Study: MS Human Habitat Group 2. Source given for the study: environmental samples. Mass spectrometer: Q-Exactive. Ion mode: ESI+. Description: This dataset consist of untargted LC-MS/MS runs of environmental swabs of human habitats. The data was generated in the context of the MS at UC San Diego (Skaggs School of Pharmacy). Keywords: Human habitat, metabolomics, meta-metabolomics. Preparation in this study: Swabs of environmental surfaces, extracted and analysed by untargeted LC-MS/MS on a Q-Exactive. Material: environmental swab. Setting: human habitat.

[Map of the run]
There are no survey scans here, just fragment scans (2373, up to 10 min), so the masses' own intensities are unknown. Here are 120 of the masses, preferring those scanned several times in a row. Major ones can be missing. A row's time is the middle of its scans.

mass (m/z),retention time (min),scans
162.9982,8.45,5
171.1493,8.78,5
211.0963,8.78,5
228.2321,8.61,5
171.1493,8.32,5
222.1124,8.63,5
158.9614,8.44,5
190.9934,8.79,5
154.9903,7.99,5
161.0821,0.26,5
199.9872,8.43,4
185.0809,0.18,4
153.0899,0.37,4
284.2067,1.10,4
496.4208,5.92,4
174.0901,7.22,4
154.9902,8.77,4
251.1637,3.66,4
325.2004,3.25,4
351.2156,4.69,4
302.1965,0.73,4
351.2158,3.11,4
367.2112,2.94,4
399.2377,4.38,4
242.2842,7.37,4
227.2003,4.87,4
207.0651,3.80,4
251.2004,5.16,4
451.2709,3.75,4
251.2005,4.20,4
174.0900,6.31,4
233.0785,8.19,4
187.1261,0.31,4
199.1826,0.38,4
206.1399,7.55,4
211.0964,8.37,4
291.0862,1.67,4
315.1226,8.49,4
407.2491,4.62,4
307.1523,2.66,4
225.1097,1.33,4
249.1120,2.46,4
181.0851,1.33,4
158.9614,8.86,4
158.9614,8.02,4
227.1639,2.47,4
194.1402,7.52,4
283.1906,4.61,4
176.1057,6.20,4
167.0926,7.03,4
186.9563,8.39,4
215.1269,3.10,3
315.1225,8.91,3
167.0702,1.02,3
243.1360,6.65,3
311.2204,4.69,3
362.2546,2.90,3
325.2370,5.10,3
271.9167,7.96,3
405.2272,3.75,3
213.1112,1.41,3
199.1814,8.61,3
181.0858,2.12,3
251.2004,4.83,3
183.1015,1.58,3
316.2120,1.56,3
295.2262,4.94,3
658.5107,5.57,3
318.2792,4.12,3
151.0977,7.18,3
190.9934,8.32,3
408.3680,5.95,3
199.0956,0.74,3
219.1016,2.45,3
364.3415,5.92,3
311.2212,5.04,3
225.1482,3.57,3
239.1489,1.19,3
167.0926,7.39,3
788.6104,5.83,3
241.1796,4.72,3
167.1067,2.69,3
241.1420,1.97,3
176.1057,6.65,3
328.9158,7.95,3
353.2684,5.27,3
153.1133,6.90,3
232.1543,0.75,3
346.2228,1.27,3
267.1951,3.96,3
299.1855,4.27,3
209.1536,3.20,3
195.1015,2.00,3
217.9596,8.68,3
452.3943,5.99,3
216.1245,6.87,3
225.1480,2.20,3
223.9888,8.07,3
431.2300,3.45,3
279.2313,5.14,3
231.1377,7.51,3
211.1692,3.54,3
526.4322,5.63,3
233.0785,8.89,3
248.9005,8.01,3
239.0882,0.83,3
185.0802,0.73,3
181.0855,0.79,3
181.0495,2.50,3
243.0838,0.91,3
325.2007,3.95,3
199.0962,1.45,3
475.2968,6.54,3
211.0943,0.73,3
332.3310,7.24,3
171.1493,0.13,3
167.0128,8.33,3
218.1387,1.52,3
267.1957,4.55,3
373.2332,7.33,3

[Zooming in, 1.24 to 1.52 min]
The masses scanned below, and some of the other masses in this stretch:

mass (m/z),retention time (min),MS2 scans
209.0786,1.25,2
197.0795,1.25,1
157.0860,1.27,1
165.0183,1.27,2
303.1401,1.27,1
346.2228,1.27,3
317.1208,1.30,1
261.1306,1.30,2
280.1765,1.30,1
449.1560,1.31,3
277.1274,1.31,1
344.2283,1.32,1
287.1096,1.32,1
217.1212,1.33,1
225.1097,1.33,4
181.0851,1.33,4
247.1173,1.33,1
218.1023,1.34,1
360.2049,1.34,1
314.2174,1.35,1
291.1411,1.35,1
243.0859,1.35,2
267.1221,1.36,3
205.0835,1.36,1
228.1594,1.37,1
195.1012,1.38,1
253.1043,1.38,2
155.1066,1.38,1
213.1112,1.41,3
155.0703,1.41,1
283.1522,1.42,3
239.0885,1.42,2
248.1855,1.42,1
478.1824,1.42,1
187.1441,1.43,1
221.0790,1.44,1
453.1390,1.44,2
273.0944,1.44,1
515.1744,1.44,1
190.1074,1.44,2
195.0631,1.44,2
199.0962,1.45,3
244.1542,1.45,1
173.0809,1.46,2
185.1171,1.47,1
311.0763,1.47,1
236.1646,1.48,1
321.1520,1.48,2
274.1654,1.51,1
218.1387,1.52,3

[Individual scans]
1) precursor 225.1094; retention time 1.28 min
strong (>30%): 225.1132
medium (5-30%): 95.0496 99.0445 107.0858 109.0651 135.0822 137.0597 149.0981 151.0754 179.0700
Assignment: Fragments with one fitting formula: 99.0445 C5H7O2+. No formula scored well. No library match.

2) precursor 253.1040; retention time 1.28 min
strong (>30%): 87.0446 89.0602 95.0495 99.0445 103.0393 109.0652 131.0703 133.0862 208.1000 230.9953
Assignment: Fragments with one fitting formula: 133.0862 C6H13O3+, 109.0652 C7H9O+, 103.0393 C4H7O3+, 99.0445 C5H7O2+, 95.0495 C6H7O+, 89.0602 C4H9O2+, 87.0446 C4H7O2+. Commonly read as 133.0862 (polyethylene glycol unit), 89.0602 (polyethylene glycol unit), though other structures fit. No formula scored well. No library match.

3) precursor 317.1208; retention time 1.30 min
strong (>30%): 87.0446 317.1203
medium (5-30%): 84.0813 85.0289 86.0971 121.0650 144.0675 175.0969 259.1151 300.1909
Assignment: Fragments with one fitting formula: 121.0650 C8H9O+, 87.0446 C4H7O2+, 86.0971 C5H12N+, 85.0289 C4H5O2+, 84.0813 C5H10N+. Commonly read as 86.0971 (leucine or isoleucine immonium), 84.0813 (lysine or pipecolate immonium), though other structures fit. No formula scored well. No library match.

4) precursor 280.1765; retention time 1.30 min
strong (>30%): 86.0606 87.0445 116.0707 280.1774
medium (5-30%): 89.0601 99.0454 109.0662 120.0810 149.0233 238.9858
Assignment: Fragments with one fitting formula: 116.0707 C5H10NO2+, 89.0601 C4H9O2+, 87.0445 C4H7O2+, 86.0606 C4H8NO+. Commonly read as 89.0601 (polyethylene glycol unit), though other structures fit. No formula scored well. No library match.

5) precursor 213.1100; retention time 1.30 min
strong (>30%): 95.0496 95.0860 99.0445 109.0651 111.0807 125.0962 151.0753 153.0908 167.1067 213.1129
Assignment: No formula scored well. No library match.

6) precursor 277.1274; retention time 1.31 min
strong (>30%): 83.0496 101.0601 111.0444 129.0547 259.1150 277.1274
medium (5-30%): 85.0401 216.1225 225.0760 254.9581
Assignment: Best ion formula, uncertain: C12H21O7+.
Peak formulas, by exact mass:
277.1274: C12H21O7+ precursor
225.0760: C11H13O5+
129.0547: C6H9O3+ loss of C6H12O4
111.0444: C6H7O2+ loss of C6H14O5
101.0601: C5H9O2+ loss of C7H12O5
83.0496: C5H7O+ loss of C7H14O6

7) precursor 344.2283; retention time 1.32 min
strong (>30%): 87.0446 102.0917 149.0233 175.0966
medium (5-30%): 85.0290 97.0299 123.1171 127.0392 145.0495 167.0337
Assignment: The ion is C14H34NO8+. A better scan would help confirm this.
Peak formulas, by exact mass:
175.0966: C8H15O4+
145.0495: C6H9O4+
127.0392: C6H7O3+
123.1171: C9H15+
87.0446: C4H7O2+
85.0290: C4H5O2+

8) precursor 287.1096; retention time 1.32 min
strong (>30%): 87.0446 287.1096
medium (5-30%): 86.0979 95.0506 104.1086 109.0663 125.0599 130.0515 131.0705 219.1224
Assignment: Fragments with one fitting formula: 131.0705 C6H11O3+, 125.0599 C7H9O2+, 87.0446 C4H7O2+. No formula scored well. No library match.

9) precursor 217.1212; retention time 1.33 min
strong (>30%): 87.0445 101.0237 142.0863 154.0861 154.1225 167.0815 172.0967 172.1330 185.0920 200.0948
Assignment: Mass differences fit NH3 to 200.0948. Fragments with one fitting formula: 87.0445 C4H7O2+. No formula scored well. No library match.

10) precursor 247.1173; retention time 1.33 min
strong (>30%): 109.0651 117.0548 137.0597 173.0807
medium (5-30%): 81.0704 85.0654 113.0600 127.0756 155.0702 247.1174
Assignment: Ion C11H19O6+, likely [M+H]+ of C11H18O6; structure open.
Peak formulas, by exact mass:
247.1174: C11H19O6+ precursor
173.0807: C8H13O4+ loss of C3H6O2
155.0702: C8H11O3+ loss of C3H8O3
137.0597: C8H9O2+
127.0756: C7H11O2+ loss of C4H8O4
117.0548: C5H9O3+ loss of C6H10O3
113.0600: C6H9O2+ loss of C5H10O4
109.0651: C7H9O+ loss of C4H10O5
85.0654: C5H9O+ loss of C6H10O5
81.0704: C6H9+ loss of C5H10O6

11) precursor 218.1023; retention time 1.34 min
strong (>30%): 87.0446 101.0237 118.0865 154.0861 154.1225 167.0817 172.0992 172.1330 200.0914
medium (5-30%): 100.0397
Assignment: The ion is C9H16NO5+.
Peak formulas, by exact mass:
200.0914: C9H14NO4+ loss of H2O
154.0861: C8H12NO2+ loss of CH2O2 + H2O
118.0865: C5H12NO2+ loss of C4H4O3
101.0237: C4H5O3+ loss of C5H11NO2
100.0397: C4H6NO2+ loss of C5H10O3
87.0446: C4H7O2+ loss of C5H9NO3
Possible structures for C9H15NO5 [M+H]+ (probability):
2-(3-carboxypropanoylamino)-3-methylbutanoic acid, CC(C)C(NC(=O)CCC(=O)O)C(=O)O, p=38%
N-(3-carboxypropanoyl)-norvaline, CCCC(NC(=O)CCC(=O)O)C(=O)O, p=4%
something else, p=58%

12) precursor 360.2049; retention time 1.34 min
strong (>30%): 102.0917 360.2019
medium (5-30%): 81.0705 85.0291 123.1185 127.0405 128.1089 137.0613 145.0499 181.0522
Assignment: Fragments with one fitting formula: 102.0917 C5H12NO+, 85.0291 C4H5O2+, 81.0705 C6H9+. No formula scored well. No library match.

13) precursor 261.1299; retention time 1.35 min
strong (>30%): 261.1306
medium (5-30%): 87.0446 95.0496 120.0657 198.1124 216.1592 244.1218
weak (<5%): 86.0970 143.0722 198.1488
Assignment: Fragments with one fitting formula: 95.0496 C6H7O+. No formula scored well. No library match.

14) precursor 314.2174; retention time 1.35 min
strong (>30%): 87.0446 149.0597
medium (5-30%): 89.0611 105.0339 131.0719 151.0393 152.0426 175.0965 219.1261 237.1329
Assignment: Best ion formula, uncertain: C13H32NO7+. This spectrum alone may not be enough to confirm it.
Peak formulas, by exact mass:
237.1329: C10H21O6+
149.0597: C9H9O2+
105.0339: C7H5O+
87.0446: C4H7O2+
Possible structures for C13H28O7 [M+NH4]+ (probability):
hexaethylene glycol monomethyl ether, COCCOCCOCCOCCOCCOCCO, p=18%
OCCCOCCOCCOCCOCCOCCO, p=4%
something else, p=78%

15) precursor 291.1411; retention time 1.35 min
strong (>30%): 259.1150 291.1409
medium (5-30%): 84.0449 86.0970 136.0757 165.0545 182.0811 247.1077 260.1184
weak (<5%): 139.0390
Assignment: Best ion formula, uncertain: C11H24NaO7+. Another ion of the same compound would help confirm this.
Peak formulas, by exact mass:
291.1409: C11H24NaO7+ precursor
259.1150: C10H20NaO6+ loss of CH4O
139.0390: C7H7O3+

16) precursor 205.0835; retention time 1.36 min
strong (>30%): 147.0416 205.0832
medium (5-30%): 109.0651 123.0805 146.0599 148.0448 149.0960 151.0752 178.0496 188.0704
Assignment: Best ion formula, uncertain: C10H14NaO3+.
Peak formulas, by exact mass:
205.0832: C10H14NaO3+ precursor
151.0752: C9H11O2+ loss of CH3NaO
147.0416: C7H8NaO2+ loss of C3H6O
109.0651: C7H9O+ loss of C3H5NaO2

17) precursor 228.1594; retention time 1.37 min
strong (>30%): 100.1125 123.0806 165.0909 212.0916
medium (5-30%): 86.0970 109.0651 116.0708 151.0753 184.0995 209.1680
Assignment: The ion is C12H22NO3+.
Peak formulas, by exact mass:
165.0909: C10H13O2+
151.0753: C9H11O2+
116.0708: C5H10NO2+ loss of C7H12O
109.0651: C7H9O+ loss of C5H13NO2
100.1125: C6H14N+ loss of C6H8O3
86.0970: C5H12N+ loss of C7H10O3

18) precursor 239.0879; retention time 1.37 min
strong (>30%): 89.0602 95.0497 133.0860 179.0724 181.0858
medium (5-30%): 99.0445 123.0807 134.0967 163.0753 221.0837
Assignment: Fragments with one fitting formula: 99.0445 C5H7O2+, 95.0497 C6H7O+, 89.0602 C4H9O2+. Commonly read as 89.0602 (polyethylene glycol unit), though other structures fit. No formula scored well. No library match.

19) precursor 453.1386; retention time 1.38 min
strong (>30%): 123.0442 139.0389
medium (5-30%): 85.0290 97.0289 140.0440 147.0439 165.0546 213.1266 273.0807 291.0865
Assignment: Ion C21H25O11+, likely [M+H]+ of C21H24O11; structure open.
Peak formulas, by exact mass:
291.0865: C15H15O6+ loss of C6H10O5
273.0807: C8H17O10+ loss of C13H8O
213.1266: C15H17O+
165.0546: C9H9O3+
147.0439: C9H7O2+
139.0389: C7H7O3+
123.0442: C7H7O2+
97.0289: C5H5O2+
85.0290: C4H5O2+
Possible structures for C21H24O11 [M+H]+ (probability):
Catechin 7-O-glucopyranoside, OCC1OC(Oc2cc(O)c3c(c2)OC(c2ccc(O)c(O)c2)C(O)C3)C(O)C(O)C1O, p=50%
Catechin-5-O-glucoside, OCC1OC(Oc2cc(O)cc3c2CC(O)C(c2ccc(O)c(O)c2)O3)C(O)C(O)C1O, p=17%
Catechin 4'-O-glucopyranoside, OCC1OC(Oc2ccc(C3Oc4cc(O)cc(O)c4CC3O)cc2O)C(O)C(O)C1O, p=7%
Catechin 3'-glucoside, OCC1OC(Oc2cc(C3Oc4cc(O)cc(O)c4CC3O)ccc2O)C(O)C(O)C1O, p=5%
something else, p=21%

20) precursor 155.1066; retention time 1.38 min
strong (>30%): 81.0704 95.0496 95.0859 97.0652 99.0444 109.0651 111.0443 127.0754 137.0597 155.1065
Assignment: The ion is C9H15O2+.
Peak formulas, by exact mass:
155.1065: C9H15O2+ precursor
127.0754: C7H11O2+ loss of C2H4
111.0443: C6H7O2+ loss of C3H8
109.0651: C7H9O+ loss of C2H6O
99.0444: C5H7O2+ loss of C4H8
97.0652: C6H9O+ loss of C3H6O
95.0859: C7H11+ loss of C2H4O2
95.0496: C6H7O+ loss of C3H8O
81.0704: C6H9+ loss of C3H6O2

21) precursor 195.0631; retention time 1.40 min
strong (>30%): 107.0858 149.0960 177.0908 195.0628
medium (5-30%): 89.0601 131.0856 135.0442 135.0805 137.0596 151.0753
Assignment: Best ion formula, uncertain: C8H12NaO4+.

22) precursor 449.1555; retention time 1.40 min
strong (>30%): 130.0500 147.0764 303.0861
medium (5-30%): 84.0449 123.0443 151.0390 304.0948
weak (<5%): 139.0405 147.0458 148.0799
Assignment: Ion C21H25N2O9+, likely [M+H]+ of C21H24N2O9; structure open.
Peak formulas, by exact mass:
303.0861: C16H15O6+ loss of C5H10N2O3
151.0390: C8H7O3+
147.0764: C5H11N2O3+
130.0500: C5H8NO3+
123.0443: C7H7O2+
84.0449: C4H6NO+
Possible structures for C21H24N2O9 [M+H]+ (probability):
NC(=O)CCC(NCc1c(O)cc(O)c2c1OC(c1ccc(O)c(O)c1)C(O)C2)C(=O)O (in silico), p=15%
something else, p=85%

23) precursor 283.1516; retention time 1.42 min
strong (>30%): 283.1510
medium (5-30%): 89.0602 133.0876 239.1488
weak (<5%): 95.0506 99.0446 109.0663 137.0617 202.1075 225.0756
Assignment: Best ion formula, uncertain: C13H24NaO5+. A better scan would help confirm this.

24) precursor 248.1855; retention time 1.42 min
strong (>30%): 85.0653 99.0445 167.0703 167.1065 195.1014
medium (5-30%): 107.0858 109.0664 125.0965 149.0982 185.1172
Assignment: Ion C12H26NO4+, likely [M+NH4]+ of C12H22O4; structure open.

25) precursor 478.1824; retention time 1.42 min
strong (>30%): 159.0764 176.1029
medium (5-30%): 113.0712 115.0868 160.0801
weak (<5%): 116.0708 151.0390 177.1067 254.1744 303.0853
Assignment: Fragments with one fitting formula: 159.0764 C6H11N2O3+, 115.0868 C5H11N2O+, 113.0712 C5H9N2O+. No formula scored well. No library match.

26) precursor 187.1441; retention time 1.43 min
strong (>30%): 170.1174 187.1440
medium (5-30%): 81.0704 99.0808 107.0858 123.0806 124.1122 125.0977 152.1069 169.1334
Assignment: Best ion formula, uncertain: C9H19N2O2+.
Peak formulas, by exact mass:
187.1440: C9H19N2O2+ precursor
170.1174: C9H16NO2+ loss of NH3
169.1334: C9H17N2O+ loss of H2O
152.1069: C9H14NO+ loss of H2O + NH3
124.1122: C8H14N+ loss of CH5NO2
107.0858: C8H11+
99.0808: C6H11O+ loss of C3H8N2O
81.0704: C6H9+ loss of C3H10N2O2

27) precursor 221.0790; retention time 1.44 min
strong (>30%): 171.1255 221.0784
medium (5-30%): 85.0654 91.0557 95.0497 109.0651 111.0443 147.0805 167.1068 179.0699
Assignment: Best ion formula, uncertain: C10H14NaO4+.

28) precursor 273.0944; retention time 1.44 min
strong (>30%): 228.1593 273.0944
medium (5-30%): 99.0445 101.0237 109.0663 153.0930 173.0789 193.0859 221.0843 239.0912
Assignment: Fragments with one fitting formula: 101.0237 C4H5O3+, 99.0445 C5H7O2+. No formula scored well. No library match.

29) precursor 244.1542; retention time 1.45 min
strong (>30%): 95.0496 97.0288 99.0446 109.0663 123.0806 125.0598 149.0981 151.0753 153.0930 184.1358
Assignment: Ion C12H22NO4+, likely [M+NH4]+ of C12H18O4; structure open.
Peak formulas, by exact mass:
151.0753: C9H11O2+
125.0598: C7H9O2+ loss of C5H13NO2
99.0446: C5H7O2+ loss of C7H15NO2
97.0288: C5H5O2+ loss of C7H17NO2
95.0496: C6H7O+ loss of C6H15NO3

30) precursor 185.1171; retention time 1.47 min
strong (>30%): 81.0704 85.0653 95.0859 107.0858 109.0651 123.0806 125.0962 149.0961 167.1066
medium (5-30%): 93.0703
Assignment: Ion C10H17O3+, likely [M+H]+ of C10H16O3; structure open.
Peak formulas, by exact mass:
167.1066: C10H15O2+ loss of H2O
149.0961: C10H13O+ loss of 2 H2O
109.0651: C7H9O+ loss of C3H8O2
107.0858: C8H11+ loss of C2H6O3
95.0859: C7H11+ loss of C3H6O3
93.0703: C7H9+ loss of C3H8O3
85.0653: C5H9O+ loss of C5H8O2
81.0704: C6H9+ loss of C4H8O3
Possible structures for C10H16O3 [M+H]+ (probability):
3-isopropenyl-6-oxoheptanoic acid, C=C(C)C(CCC(C)=O)CC(=O)O, p=14%
something else, p=86%

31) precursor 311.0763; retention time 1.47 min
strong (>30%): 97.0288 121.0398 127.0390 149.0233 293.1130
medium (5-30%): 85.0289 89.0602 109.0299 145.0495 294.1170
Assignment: The ion is C14H15O8+.
Peak formulas, by exact mass:
149.0233: C8H5O3+ loss of C6H10O5
145.0495: C6H9O4+ loss of C8H6O4
127.0390: C6H7O3+ loss of C8H8O5
97.0288: C5H5O2+
89.0602: C4H9O2+
85.0289: C4H5O2+

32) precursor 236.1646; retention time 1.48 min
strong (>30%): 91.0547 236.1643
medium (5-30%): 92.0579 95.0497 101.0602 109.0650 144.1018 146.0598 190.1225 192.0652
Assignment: The ion is C14H22NO2+.
Peak formulas, by exact mass:
236.1643: C14H22NO2+ precursor
190.1225: C12H16NO+ loss of C2H6O
144.1018: C7H14NO2+ loss of C7H8
109.0650: C7H9O+ loss of C7H13NO
101.0602: C5H9O2+ loss of C9H13N
95.0497: C6H7O+ loss of C8H15NO
91.0547: C7H7+ loss of C7H15NO2

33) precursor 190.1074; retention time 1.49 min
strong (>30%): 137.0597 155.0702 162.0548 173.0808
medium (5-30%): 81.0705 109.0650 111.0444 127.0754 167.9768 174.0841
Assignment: Ion C8H16NO4+, likely [M+NH4]+ of C8H12O4; structure open.
Peak formulas, by exact mass:
173.0808: C8H13O4+ loss of NH3
155.0702: C8H11O3+ loss of H2O + NH3
137.0597: C8H9O2+ loss of 2 H2O + NH3
127.0754: C7H11O2+ loss of CH5NO2
111.0444: C6H7O2+
109.0650: C7H9O+
81.0705: C6H9+ loss of C2H7NO4

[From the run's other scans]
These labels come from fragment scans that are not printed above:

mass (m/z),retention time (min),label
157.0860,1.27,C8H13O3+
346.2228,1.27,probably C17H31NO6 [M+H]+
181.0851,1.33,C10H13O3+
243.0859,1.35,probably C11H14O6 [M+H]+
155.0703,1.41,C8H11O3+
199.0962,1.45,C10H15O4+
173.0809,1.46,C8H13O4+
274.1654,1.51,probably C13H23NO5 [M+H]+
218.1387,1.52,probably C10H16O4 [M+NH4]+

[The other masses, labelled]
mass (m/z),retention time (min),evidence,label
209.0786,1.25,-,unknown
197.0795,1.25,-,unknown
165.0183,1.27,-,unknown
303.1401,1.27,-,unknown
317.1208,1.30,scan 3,unknown
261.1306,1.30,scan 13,unknown
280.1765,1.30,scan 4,unknown
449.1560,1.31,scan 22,probably C21H24N2O9 [M+H]+
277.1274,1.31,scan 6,tentatively C12H21O7+
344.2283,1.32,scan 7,probably C14H34NO8+
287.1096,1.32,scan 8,unknown
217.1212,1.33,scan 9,unknown
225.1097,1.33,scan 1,unknown
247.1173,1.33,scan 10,probably C11H18O6 [M+H]+
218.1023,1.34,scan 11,C9H16NO5+
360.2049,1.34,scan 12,unknown
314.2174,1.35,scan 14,tentatively C13H32NO7+
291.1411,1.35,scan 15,tentatively C11H24NaO7+
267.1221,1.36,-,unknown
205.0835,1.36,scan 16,tentatively C10H14NaO3+
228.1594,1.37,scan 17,C12H22NO3+
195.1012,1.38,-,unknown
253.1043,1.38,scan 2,unknown
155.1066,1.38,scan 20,C9H15O2+
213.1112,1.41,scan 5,unknown
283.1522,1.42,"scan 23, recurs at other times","tentatively C13H24NaO5+ (perhaps background, or a peak's tail)"
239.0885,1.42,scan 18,unknown
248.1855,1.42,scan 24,probably C12H22O4 [M+NH4]+
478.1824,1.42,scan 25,unknown
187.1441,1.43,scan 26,tentatively C9H19N2O2+
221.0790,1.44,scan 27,tentatively C10H14NaO4+
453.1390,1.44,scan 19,probably C21H24O11 [M+H]+
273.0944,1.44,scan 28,unknown
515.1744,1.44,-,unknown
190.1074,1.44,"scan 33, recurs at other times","probably C8H12O4 [M+NH4]+ (perhaps background, or a peak's tail)"
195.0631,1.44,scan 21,tentatively C8H12NaO4+
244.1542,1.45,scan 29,probably C12H18O4 [M+NH4]+
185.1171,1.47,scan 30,probably C10H16O3 [M+H]+
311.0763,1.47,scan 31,C14H15O8+
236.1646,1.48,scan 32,C14H22NO2+
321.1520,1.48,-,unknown